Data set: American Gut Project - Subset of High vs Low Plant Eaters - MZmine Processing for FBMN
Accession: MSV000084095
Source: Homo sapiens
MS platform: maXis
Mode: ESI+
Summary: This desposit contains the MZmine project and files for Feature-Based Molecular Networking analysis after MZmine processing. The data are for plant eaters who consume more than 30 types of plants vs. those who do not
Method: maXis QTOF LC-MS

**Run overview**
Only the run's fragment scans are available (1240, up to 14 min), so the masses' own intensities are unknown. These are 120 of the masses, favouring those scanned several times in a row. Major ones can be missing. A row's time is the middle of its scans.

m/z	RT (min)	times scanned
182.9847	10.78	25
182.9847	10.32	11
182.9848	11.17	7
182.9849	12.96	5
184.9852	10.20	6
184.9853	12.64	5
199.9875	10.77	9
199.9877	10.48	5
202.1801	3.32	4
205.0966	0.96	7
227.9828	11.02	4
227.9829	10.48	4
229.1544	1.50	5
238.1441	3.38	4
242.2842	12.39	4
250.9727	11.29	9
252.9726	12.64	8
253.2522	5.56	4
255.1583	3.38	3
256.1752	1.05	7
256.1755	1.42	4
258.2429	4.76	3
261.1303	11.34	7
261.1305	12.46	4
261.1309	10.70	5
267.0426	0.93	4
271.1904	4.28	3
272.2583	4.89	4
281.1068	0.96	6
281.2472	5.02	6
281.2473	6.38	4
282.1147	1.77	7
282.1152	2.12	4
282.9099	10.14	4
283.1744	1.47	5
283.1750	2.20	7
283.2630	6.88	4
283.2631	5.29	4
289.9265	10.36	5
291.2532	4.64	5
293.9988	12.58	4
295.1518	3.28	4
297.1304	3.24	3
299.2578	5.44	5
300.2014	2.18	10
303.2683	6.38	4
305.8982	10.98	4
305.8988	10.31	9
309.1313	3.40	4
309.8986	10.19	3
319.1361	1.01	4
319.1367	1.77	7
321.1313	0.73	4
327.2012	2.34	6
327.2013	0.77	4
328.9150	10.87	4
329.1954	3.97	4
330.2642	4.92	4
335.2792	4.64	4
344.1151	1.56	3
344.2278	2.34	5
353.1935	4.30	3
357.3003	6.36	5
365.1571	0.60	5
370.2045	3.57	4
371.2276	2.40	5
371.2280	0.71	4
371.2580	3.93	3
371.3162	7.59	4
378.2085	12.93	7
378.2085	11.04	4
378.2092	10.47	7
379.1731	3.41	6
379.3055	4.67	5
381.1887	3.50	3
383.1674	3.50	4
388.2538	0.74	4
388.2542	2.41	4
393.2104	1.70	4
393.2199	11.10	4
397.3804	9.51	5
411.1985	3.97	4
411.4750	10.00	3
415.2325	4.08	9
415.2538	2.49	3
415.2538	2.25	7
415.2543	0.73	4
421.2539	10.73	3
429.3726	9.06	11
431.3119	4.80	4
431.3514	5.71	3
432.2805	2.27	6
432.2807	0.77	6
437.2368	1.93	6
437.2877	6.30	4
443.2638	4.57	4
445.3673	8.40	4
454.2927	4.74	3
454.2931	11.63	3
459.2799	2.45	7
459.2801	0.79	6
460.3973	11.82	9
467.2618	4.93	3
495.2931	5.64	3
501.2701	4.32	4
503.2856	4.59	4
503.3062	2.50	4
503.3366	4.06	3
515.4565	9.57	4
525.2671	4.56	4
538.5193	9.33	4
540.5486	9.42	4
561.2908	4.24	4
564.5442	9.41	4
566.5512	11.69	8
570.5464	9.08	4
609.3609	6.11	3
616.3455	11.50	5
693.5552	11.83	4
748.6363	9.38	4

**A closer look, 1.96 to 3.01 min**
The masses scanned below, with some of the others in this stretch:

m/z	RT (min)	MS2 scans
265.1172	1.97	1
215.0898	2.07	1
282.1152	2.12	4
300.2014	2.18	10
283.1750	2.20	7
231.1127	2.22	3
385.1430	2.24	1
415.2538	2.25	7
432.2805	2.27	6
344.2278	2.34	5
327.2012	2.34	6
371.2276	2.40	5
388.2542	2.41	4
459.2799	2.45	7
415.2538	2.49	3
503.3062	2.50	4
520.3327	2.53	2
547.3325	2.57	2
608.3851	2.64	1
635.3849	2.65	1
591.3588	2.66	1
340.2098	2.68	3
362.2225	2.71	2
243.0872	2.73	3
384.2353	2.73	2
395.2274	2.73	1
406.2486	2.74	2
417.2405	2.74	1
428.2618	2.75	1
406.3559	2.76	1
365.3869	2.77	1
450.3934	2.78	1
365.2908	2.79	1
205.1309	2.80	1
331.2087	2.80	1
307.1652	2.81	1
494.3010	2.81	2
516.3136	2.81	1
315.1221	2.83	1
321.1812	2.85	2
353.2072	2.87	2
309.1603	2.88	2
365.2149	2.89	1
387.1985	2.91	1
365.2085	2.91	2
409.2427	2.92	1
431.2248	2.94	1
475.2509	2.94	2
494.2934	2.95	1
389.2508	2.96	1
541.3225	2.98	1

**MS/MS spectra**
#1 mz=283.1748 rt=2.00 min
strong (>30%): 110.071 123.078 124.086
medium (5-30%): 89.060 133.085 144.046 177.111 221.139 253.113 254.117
Tentative composition C12H27O7+. A better scan would help confirm this. Some main peaks are unassigned, so the spectrum may be mixed.

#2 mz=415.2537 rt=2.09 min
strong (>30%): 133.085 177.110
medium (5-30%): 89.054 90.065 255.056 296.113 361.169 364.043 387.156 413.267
Tentatively Nonaethylene glycol, OCCOCCOCCOCCOCCOCCOCCOCCOCCO (C18H38O10, [M+H]+). Some main peaks are unassigned, so the spectrum may be mixed.

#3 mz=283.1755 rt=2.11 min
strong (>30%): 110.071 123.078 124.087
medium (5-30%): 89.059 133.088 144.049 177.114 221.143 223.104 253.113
Ion formula C12H27O7+; adduct and structure open. A better scan would help confirm this. Some main peaks are unassigned, so the spectrum may be mixed.

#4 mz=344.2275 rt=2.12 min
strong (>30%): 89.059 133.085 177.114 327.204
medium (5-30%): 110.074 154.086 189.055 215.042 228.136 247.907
Ion formula C14H34NO8+; adduct and structure open.

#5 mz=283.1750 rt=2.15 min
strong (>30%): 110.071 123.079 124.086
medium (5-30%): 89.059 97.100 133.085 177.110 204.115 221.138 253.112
Ion formula C12H27O7+; adduct and structure open. A better scan would help confirm this. Some main peaks are unassigned, so the spectrum may be mixed.

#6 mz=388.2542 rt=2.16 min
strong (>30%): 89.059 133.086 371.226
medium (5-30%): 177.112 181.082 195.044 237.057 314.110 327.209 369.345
Likely Octaethylene glycol, OCCOCCOCCOCCOCCOCCOCCOCCO (C16H34O9, [M+NH4]+).
Annotated peaks: 89.059 C4H9O2+; 133.086 C6H13O3+; 371.226 C16H35O9+ loss of NH3
Candidates for C16H34O9 [M+NH4]+, with the chance of each: Octaethylene glycol, OCCOCCOCCOCCOCCOCCOCCOCCO: 85%; not listed: 15%

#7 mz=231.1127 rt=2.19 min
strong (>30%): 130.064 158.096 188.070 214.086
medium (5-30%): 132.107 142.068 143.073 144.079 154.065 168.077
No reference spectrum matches. Ranked ion formulas (unconfirmed): C13H15N2O2+ 0.98. Top candidate: [M+H]+ of C13H14N2O2. Under C13H15N2O2+: peaks explained: 214.086 C13H12NO2+, 188.070 C11H10NO2+, 158.096 C11H12N+, 154.065 C11H8N+, 130.064 C9H8N+. Precursor loses NH3 to 214.086.

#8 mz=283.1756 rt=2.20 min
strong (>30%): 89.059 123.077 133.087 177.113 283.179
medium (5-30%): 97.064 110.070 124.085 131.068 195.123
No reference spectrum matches. No confident formula. Fragments with one fitting formula: 110.070 C5H8N3+, 97.064 C6H9O+, 89.059 C4H9O2+.

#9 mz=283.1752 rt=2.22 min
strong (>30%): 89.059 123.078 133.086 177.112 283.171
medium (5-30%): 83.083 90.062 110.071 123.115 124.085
Likely Hexaethylene glycol, OCCOCCOCCOCCOCCOCCO (C12H26O7, [M+H]+).
Annotated peaks: 89.059 C4H9O2+; 133.086 C6H13O3+
Candidates for C12H26O7 [M+H]+, with the chance of each: Hexaethylene glycol, OCCOCCOCCOCCOCCOCCO: 76%; not listed: 24%

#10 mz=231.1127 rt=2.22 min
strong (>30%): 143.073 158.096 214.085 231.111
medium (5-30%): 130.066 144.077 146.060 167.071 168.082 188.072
Likely Tetrahydroharman-3-carboxylic acid, CC1NC(C(=O)O)Cc2c1[nH]c1ccccc21 (C13H14N2O2, [M+H]+). A better scan would help confirm this.
Annotated peaks: 143.073 C10H9N+•; 158.096 C11H12N+ loss of C2H3NO2; 214.085 C13H12NO2+ loss of NH3; 231.111 C13H15N2O2+ precursor
Candidates for C13H14N2O2 [M+H]+, with the chance of each: Tetrahydroharman-3-carboxylic acid, CC1NC(C(=O)O)Cc2c1[nH]c1ccccc21: 80%; not listed: 20%

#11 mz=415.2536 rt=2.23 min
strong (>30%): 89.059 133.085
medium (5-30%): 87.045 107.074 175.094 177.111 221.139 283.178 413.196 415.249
Likely Nonaethylene glycol, OCCOCCOCCOCCOCCOCCOCCOCCOCCO (C18H38O10, [M+H]+). A better scan would help confirm this.
Annotated peaks: 89.059 C4H9O2+; 133.085 C6H13O3+; 177.111 C8H17O4+; 415.249 C18H39O10+ precursor
Candidates for C18H38O10 [M+H]+, with the chance of each: Nonaethylene glycol, OCCOCCOCCOCCOCCOCCOCCOCCOCCO: 77%; OCCOCCOCCOCC(COCCO)COCCOCCOCCO: 3%; COCOCOCCCOCOCCCOCOCCCOCCOCCO: 3%; not listed: 17%

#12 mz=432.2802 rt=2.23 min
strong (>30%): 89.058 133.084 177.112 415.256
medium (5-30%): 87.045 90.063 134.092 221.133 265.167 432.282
Comes out with scan 11, and together they fit one molecule, C18H38O10, as [M+H]+ there and [M+NH4]+ here. That would make the ion C18H42NO10+.

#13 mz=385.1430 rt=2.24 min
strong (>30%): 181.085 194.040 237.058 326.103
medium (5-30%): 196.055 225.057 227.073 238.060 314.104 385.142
Tentative composition C17H25N2O6S+.
Annotated peaks: 181.085 C10H13O3+; 196.055 C10H12O2S+•; 225.057 C11H13O3S+; 227.073 C11H15O3S+; 237.058 C12H13O3S+; 314.104 C14H20NO5S+ loss of C3H5NO; 385.142 C17H25N2O6S+ precursor

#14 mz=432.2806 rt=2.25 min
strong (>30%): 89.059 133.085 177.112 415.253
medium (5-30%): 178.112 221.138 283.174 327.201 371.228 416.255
Elutes with scan 11, and the two masses fit one molecule, C18H38O10, as [M+H]+ there and [M+NH4]+ here. So this ion is probably C18H42NO10+.
Annotated peaks: 89.059 C4H9O2+; 133.085 C6H13O3+; 283.174 C12H27O7+

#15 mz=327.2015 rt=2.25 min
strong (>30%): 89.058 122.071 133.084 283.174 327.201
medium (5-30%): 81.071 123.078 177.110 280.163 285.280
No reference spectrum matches. No confident formula. Fragments with one fitting formula: 122.071 C6H8N3+.

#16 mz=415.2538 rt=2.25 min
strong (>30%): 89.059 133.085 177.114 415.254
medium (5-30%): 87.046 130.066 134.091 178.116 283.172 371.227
Tentatively Nonaethylene glycol, OCCOCCOCCOCCOCCOCCOCCOCCOCCO (C18H38O10, [M+H]+). A better scan would help confirm this.
Annotated peaks: 89.059 C4H9O2+; 133.085 C6H13O3+; 415.254 C18H39O10+ precursor
Candidates for C18H38O10 [M+H]+, with the chance of each: Nonaethylene glycol, OCCOCCOCCOCCOCCOCCOCCOCCOCCO: 56%; not listed: 44%

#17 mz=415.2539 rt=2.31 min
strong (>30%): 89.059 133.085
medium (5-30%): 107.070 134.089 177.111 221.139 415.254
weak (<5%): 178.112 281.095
Tentatively Nonaethylene glycol, OCCOCCOCCOCCOCCOCCOCCOCCOCCO (C18H38O10, [M+H]+).
Annotated peaks: 89.059 C4H9O2+; 107.070 C4H11O3+; 133.085 C6H13O3+; 177.111 C8H17O4+; 415.254 C18H39O10+ precursor
Candidates for C18H38O10 [M+H]+, with the chance of each: Nonaethylene glycol, OCCOCCOCCOCCOCCOCCOCCOCCOCCO: 55%; not listed: 45%

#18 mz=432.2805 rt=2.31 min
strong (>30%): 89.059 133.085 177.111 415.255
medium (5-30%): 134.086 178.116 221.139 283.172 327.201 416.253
Appears at about the same time as scan 11, and together they fit one molecule, C18H38O10, as [M+H]+ there and [M+NH4]+ here. So this ion is probably C18H42NO10+.
Annotated peaks: 89.059 C4H9O2+; 133.085 C6H13O3+; 177.111 C8H17O4+; 221.139 C13H19NO2+•

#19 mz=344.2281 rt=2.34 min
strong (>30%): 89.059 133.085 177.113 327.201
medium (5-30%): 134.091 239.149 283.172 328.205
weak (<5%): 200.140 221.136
Ion formula C14H34NO8+; adduct and structure open. A better scan would help confirm this.

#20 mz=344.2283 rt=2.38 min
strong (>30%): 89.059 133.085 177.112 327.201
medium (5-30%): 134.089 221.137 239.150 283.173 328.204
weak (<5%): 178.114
Ion formula C14H34NO8+; adduct and structure open. A better scan would help confirm this.

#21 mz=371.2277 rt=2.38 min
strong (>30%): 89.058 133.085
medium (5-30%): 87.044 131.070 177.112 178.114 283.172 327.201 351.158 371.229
This mass peaks at the same time as that of scan 6, and together they fit one molecule, C16H34O9, as [M+NH4]+ there and [M+H]+ here. The ion is then C16H35O9+.
Annotated peaks: 87.044 C4H7O2+; 89.058 C4H9O2+; 131.070 C6H11O3+; 133.085 C6H13O3+; 177.112 C8H17O4+; 371.229 C16H35O9+ precursor

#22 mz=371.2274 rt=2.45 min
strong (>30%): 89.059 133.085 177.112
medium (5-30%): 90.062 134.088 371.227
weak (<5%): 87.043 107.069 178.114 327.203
This mass peaks at the same time as that of scan 6, and the two masses fit one molecule, C16H34O9, as [M+NH4]+ there and [M+H]+ here. So this ion is probably C16H35O9+.
Annotated peaks: 87.043 C4H7O2+; 89.059 C4H9O2+; 107.069 C4H11O3+; 133.085 C6H13O3+; 177.112 C8H17O4+; 371.227 C16H35O9+ precursor

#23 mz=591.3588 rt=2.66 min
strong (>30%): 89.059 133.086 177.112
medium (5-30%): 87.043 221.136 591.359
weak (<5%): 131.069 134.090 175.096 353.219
Ion formula C26H55O14+; adduct and structure open.
Annotated peaks: 87.043 C4H7O2+; 89.059 C4H9O2+; 133.086 C6H13O3+; 177.112 C8H17O4+; 221.136 C10H21O5+; 591.359 C26H55O14+ precursor

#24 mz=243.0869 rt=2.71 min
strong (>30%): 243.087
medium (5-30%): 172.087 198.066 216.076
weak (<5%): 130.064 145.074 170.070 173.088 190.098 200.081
Tentative composition C10H17KN2NaO+. This ion alone may not settle the call.

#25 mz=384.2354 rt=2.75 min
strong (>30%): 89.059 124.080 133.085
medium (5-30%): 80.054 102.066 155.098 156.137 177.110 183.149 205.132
C18H35NNaO6+; most likely C18H35NO6 as [M+Na]+. No structure assigned. This ion alone may not settle the call.
Annotated peaks: 89.059 C4H9O2+; 133.085 C6H13O3+; 156.137 C9H18NO+

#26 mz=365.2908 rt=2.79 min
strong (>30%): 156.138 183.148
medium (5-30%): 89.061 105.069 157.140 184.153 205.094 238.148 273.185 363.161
Ion formula C20H37N4O2+; adduct and structure open. This ion alone may not settle the call.
Annotated peaks: 105.069 C8H9+; 156.138 C9H18NO+; 183.148 C10H19N2O+

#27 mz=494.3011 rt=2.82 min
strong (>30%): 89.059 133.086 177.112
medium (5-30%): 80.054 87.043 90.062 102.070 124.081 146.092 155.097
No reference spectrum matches. No confident formula. Fragments with one fitting formula: 133.086 C6H13O3+, 89.059 C4H9O2+, 87.043 C4H7O2+.

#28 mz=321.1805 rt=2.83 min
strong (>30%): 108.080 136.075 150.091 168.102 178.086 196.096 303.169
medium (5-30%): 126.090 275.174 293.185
C17H25N2O4+; most likely C17H24N2O4 as [M+H]+. No structure assigned.
Annotated peaks: 108.080 C7H10N+; 126.090 C7H12NO+; 136.075 C8H10NO+; 150.091 C9H12NO+; 168.102 C9H14NO2+; 178.086 C10H12NO2+; 196.096 C10H14NO3+; 275.174 C16H23N2O2+ loss of CH2O2; 293.185 C16H25N2O3+ loss of CO; 303.169 C17H23N2O3+ loss of H2O

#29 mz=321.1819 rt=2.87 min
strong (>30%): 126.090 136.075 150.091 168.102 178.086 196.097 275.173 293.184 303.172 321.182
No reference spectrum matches. No confident formula. Fragments with one fitting formula: 136.075 C8H10NO+.

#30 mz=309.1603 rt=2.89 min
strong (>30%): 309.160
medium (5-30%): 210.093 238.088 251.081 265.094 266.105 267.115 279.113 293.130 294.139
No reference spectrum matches. No confident formula.

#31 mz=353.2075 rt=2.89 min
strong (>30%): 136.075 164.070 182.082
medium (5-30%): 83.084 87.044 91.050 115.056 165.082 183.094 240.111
Tentative composition C18H29N2O5+. A better scan would help confirm this.
Annotated peaks: 87.044 C4H7O2+; 91.050 C2H7N2O2+; 136.075 C8H10NO+; 164.070 C9H10NO2+; 182.082 C12H10N2+•

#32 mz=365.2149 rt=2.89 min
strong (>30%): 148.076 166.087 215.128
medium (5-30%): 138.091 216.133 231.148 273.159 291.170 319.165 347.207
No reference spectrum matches. No confident formula.

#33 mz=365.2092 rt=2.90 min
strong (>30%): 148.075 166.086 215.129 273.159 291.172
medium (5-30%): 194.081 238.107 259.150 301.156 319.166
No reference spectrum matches. No confident formula. Precursor loses C2H6O to 319.166.

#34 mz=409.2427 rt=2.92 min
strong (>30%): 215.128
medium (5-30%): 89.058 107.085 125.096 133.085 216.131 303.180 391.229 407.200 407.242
Tentative composition C19H37O9+.

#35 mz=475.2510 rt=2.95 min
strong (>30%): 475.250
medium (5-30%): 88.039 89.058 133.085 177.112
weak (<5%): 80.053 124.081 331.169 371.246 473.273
Tentative composition C21H40NaO10+. This ion alone may not settle the call.

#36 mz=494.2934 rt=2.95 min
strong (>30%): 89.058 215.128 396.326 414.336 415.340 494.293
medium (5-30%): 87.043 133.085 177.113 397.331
Tentative composition C27H44NO5S+.

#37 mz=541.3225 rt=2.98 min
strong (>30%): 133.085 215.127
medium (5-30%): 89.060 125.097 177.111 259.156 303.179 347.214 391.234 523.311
C25H49O12+; most likely C25H48O12 as [M+H]+. No structure assigned.
Annotated peaks: 89.060 C4H9O2+; 133.085 C6H13O3+; 177.111 C8H17O4+; 215.127 C11H19O4+; 303.179 C15H27O6+
Candidates for C25H48O12 [M+H]+, with the chance of each: O=C(O)CCCCCCCC(=O)OCCOCCOCCOCCOCCOCCOCCOCCO (in silico): 19%; not listed: 81%

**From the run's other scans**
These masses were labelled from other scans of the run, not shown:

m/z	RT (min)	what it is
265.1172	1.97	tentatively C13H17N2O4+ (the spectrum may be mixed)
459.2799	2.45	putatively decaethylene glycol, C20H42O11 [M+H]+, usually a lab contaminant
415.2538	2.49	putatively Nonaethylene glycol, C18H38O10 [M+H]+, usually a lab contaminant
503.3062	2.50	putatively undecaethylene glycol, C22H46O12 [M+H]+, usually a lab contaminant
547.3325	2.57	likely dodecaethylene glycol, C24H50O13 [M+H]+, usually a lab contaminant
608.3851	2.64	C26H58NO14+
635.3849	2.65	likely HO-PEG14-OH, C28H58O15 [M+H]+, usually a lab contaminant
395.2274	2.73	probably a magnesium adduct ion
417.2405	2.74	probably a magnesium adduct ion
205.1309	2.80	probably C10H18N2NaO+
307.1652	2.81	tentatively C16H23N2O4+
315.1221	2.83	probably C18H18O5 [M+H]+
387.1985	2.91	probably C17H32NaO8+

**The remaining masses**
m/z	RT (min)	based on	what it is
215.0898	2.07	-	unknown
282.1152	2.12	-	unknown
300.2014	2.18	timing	probably [M+NH4]+ of the molecule that gives 283.1750 (likely Hexaethylene glycol), usually a lab contaminant
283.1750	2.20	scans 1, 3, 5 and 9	likely Hexaethylene glycol, C12H26O7 [M+H]+, usually a lab contaminant
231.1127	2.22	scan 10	likely Tetrahydroharman-3-carboxylic acid, C13H14N2O2 [M+H]+
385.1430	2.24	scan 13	tentatively C17H25N2O6S+
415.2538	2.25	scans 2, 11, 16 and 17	likely Nonaethylene glycol, C18H38O10 [M+H]+, usually a lab contaminant
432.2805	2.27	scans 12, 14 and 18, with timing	probably [M+NH4]+ of the molecule that gives 415.2538 (likely Nonaethylene glycol), usually a lab contaminant
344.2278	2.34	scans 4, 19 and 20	probably C14H34NO8+, in a PEG-type series, so probably a contaminant
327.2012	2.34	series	probably a PEG-type polymer or detergent, one of a series 44.026 Da apart in neutral mass
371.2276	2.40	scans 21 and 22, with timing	probably [M+H]+ of the molecule that gives 388.2542 (likely Octaethylene glycol), usually a lab contaminant
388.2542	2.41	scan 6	likely Octaethylene glycol, C16H34O9 [M+NH4]+, usually a lab contaminant
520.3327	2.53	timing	probably [M+NH4]+ of the molecule that gives 503.3062 (putatively undecaethylene glycol), usually a lab contaminant
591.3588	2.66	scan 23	C26H55O14+, in a PEG-type series, so probably a contaminant
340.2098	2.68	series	probably a PEG-type polymer or detergent, one of a series 44.026 Da apart in neutral mass
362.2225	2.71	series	probably a PEG-type polymer or detergent, one of a series 44.026 Da apart in neutral mass
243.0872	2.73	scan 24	tentatively C10H17KN2NaO+
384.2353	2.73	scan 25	probably C18H35NO6 [M+Na]+, in a PEG-type series, so probably a contaminant
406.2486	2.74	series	probably a PEG-type polymer or detergent, one of a series 44.026 Da apart in neutral mass
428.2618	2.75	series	probably a PEG-type polymer or detergent, one of a series 44.026 Da apart in neutral mass
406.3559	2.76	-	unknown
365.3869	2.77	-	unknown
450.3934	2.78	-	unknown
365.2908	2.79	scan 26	probably C20H37N4O2+
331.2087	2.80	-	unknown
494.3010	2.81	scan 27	unknown
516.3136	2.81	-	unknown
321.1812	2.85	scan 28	probably C17H24N2O4 [M+H]+
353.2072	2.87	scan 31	tentatively C18H29N2O5+
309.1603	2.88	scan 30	unknown
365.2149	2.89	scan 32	unknown
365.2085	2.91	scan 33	unknown
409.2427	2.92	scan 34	tentatively C19H37O9+
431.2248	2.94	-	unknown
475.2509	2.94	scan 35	tentatively C21H40NaO10+
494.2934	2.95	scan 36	tentatively C27H44NO5S+
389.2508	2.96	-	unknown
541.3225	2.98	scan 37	probably C25H48O12 [M+H]+

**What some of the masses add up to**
- At 2.20 min, 2 masses probably come from one molecule, likely Hexaethylene glycol (C12H26O7), usually a lab contaminant: 283.1750 [M+H]+ and 300.2014 [M+NH4]+.
- At 2.25 min, 2 masses probably come from one molecule, likely Nonaethylene glycol (C18H38O10), usually a lab contaminant: 415.2538 [M+H]+ and 432.2805 [M+NH4]+.
- At 2.41 min, 2 masses probably come from one molecule, likely Octaethylene glycol (C16H34O9), usually a lab contaminant: 388.2542 [M+NH4]+ and 371.2276 [M+H]+.
- At 2.50 min, 2 masses probably come from one molecule, putatively undecaethylene glycol (C22H46O12), usually a lab contaminant: 503.3062 [M+H]+ and 520.3327 [M+NH4]+.